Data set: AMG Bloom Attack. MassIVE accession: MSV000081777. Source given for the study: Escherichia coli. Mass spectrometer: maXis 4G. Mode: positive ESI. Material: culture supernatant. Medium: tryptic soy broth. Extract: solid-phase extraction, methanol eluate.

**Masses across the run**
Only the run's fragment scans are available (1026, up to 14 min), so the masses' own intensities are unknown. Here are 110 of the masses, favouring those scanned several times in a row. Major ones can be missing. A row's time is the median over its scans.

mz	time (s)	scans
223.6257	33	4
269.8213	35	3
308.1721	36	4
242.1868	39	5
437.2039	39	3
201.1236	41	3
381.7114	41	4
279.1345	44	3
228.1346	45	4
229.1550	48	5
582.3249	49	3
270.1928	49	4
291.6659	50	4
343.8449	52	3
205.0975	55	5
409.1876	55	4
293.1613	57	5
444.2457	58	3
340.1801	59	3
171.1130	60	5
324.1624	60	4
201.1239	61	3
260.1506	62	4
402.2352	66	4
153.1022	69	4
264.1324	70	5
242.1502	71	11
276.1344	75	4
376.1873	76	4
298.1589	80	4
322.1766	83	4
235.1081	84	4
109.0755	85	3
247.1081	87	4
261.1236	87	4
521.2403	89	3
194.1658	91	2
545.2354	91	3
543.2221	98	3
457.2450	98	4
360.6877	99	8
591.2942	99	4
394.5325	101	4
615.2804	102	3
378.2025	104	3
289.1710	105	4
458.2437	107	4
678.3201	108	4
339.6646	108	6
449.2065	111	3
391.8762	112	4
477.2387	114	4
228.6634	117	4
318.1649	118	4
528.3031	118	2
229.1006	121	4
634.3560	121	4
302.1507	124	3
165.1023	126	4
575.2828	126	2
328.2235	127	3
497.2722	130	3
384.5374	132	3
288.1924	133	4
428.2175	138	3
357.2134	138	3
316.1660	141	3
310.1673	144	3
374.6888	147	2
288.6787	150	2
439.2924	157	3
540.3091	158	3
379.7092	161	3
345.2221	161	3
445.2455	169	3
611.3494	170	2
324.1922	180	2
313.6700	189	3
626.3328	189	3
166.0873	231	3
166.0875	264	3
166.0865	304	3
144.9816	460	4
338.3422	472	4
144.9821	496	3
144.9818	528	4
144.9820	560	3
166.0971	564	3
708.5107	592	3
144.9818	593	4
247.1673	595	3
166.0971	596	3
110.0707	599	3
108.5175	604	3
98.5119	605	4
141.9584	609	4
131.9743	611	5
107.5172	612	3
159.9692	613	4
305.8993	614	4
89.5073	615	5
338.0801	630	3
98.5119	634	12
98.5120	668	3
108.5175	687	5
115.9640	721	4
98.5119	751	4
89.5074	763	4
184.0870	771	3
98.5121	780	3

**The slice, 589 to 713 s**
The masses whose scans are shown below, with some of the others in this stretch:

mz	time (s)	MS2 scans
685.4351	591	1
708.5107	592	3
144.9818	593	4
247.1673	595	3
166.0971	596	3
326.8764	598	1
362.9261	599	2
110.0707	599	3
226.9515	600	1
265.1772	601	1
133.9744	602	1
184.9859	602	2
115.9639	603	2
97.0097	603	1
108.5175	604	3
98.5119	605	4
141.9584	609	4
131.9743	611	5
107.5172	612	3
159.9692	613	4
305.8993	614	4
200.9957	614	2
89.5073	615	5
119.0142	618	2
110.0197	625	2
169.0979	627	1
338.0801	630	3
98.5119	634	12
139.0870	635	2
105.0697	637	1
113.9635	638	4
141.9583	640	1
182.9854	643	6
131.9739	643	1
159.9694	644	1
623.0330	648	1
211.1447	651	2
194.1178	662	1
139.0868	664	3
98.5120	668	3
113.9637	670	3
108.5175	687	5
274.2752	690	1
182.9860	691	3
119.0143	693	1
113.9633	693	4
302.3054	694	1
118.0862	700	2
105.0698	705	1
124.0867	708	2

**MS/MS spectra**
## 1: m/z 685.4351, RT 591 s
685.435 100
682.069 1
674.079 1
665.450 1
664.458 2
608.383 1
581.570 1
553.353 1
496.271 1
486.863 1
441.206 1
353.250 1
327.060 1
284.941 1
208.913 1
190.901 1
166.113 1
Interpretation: Tentative composition C42H63NaO4P+. Another ion of the same compound would help confirm this.

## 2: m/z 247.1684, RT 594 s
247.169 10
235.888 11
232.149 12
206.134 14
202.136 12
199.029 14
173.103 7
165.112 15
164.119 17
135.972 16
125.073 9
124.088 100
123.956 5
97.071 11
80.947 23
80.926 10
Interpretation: Composition C12H19N6+; not identified further. A better scan would help confirm this.

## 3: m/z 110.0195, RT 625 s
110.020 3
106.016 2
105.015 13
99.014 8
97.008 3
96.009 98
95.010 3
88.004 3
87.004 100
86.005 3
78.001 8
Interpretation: Likely inorganic or metal-containing ion. A better scan would help confirm this.

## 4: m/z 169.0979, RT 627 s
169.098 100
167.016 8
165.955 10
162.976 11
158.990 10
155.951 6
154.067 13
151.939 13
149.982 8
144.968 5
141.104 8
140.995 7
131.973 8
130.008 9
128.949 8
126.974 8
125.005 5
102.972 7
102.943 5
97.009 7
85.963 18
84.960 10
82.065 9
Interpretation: Tentative composition C8H13N2O2+. A better scan would help confirm this.

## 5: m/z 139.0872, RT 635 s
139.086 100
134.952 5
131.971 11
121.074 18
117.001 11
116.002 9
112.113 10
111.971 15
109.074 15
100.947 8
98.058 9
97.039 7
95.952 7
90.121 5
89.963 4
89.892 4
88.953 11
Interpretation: Tentative composition C7H11N2O+. A better scan would help confirm this.

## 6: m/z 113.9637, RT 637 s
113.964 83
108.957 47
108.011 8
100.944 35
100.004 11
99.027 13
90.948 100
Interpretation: Likely inorganic or metal-containing ion.

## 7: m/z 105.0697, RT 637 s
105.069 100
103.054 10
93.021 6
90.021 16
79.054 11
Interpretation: Tentative composition C8H9+.

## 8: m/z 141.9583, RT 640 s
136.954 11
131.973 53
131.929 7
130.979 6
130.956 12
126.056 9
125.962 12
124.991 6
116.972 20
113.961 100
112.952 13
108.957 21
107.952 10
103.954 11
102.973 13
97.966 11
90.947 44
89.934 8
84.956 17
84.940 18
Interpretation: Likely inorganic or metal-containing ion. A better scan would help confirm this.

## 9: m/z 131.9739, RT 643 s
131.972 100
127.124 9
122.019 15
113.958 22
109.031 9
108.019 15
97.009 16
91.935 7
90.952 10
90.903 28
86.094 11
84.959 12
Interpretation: Likely inorganic or metal-containing ion. A better scan would help confirm this.

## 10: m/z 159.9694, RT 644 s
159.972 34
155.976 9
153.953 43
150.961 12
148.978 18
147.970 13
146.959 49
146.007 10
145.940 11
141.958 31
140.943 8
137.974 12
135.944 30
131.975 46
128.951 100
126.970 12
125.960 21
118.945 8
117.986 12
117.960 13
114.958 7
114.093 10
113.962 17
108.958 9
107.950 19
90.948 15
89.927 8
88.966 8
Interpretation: Likely inorganic or metal-containing ion.

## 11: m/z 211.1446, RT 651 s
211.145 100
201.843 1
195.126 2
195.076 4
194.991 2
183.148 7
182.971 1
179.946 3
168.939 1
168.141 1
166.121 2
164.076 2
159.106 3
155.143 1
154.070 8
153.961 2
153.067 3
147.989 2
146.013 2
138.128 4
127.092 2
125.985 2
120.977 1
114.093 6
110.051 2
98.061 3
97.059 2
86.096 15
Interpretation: Tentatively Cyclo(proline-leucine), CC(C)CC1NC(=O)C2CCCN2C1=O or a related isomer (C11H18N2O2, [M+H]+).

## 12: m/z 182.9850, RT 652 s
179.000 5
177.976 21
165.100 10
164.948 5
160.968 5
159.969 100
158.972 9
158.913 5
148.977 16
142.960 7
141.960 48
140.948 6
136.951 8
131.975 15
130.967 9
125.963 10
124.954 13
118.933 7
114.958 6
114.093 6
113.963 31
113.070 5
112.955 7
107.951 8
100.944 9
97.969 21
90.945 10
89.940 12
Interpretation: Likely inorganic or metal-containing ion.

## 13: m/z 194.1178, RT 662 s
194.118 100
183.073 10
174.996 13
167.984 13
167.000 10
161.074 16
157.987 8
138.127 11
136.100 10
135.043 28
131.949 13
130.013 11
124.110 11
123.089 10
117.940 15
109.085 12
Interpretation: Tentative composition C11H16NO2+.

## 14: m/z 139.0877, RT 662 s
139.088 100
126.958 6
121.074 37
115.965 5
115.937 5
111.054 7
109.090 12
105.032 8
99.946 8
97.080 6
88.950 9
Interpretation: Formula candidates: C7H11N2O+ 0.57. If right, neutral C7H10N2O, [M+H]+. Under C7H11N2O+: peaks explained: 121.074 C7H9N2+, 111.054 C5H7N2O+. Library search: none.

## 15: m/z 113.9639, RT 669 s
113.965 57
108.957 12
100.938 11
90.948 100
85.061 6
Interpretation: Probably not a sample metabolite as such: iron adduct ion, FeC2H4NO+.

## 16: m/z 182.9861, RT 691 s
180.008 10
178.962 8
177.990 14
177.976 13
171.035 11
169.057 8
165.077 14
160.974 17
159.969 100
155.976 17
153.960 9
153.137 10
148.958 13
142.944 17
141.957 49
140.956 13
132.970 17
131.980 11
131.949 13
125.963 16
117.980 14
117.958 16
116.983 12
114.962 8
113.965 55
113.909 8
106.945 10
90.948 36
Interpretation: Likely inorganic or metal-containing ion. A better scan would help confirm this.

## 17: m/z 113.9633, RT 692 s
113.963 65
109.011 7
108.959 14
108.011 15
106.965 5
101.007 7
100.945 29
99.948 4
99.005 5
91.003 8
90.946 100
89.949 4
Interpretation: Likely inorganic or metal-containing ion.

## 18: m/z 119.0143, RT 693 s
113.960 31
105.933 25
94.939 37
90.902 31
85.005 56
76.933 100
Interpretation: Likely inorganic or metal-containing ion.

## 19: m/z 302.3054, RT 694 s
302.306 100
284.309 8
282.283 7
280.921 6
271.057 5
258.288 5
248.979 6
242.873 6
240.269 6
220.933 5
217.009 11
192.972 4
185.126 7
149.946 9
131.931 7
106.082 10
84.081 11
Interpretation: Tentative composition C18H40NO2+.

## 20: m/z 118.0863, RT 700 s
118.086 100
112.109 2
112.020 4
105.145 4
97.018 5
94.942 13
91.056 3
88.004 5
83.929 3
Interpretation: Tentative composition C5H12NO2+.

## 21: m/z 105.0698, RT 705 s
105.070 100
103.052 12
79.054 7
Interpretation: Composition C8H9+; not identified further. A better scan would help confirm this.

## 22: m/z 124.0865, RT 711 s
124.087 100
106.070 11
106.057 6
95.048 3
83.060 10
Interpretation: Tentative composition C6H10N3+.

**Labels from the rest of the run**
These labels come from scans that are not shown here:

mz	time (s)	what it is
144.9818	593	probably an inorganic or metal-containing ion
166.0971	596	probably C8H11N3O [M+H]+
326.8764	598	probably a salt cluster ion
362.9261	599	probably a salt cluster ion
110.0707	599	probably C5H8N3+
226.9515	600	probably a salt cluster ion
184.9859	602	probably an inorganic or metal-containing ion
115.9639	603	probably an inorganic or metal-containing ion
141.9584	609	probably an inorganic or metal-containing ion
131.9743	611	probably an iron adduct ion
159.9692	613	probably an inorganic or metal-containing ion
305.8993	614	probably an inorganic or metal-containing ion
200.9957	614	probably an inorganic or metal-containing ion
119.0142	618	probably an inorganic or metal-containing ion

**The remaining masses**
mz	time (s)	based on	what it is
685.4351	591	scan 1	tentatively C42H63NaO4P+
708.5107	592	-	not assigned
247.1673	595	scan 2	probably C12H19N6+
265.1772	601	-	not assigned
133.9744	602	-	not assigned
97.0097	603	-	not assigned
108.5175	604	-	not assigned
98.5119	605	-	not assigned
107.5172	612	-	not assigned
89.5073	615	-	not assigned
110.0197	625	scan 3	probably an inorganic or metal-containing ion
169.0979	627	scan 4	tentatively C8H13N2O2+
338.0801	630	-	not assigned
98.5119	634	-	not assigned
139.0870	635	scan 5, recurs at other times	tentatively C7H11N2O+ (perhaps background, or a peak's tail)
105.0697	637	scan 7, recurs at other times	tentatively C8H9+ (perhaps background, or a peak's tail)
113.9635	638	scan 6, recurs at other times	probably an inorganic or metal-containing ion (perhaps background, or a peak's tail)
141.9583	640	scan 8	probably an inorganic or metal-containing ion
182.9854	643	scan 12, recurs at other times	probably an inorganic or metal-containing ion (perhaps background, or a peak's tail)
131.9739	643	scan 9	probably an inorganic or metal-containing ion
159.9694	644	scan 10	probably an inorganic or metal-containing ion
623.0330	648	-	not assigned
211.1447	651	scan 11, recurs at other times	tentatively Cyclo(proline-leucine) or an isomer, C11H18N2O2 [M+H]+ (perhaps background, or a peak's tail)
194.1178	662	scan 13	tentatively C11H16NO2+
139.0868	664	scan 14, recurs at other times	not assigned (perhaps background, or a peak's tail)
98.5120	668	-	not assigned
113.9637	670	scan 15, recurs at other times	probably an iron adduct ion (perhaps background, or a peak's tail)
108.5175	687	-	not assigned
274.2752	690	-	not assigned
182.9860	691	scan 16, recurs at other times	probably an inorganic or metal-containing ion (perhaps background, or a peak's tail)
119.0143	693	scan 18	probably an inorganic or metal-containing ion
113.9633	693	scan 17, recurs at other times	probably an inorganic or metal-containing ion (perhaps background, or a peak's tail)
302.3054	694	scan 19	tentatively C18H40NO2+
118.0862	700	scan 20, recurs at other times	tentatively C5H12NO2+ (perhaps background, or a peak's tail)
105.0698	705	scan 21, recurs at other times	probably C8H9+ (perhaps background, or a peak's tail)
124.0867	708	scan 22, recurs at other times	tentatively C6H10N3+ (perhaps background, or a peak's tail)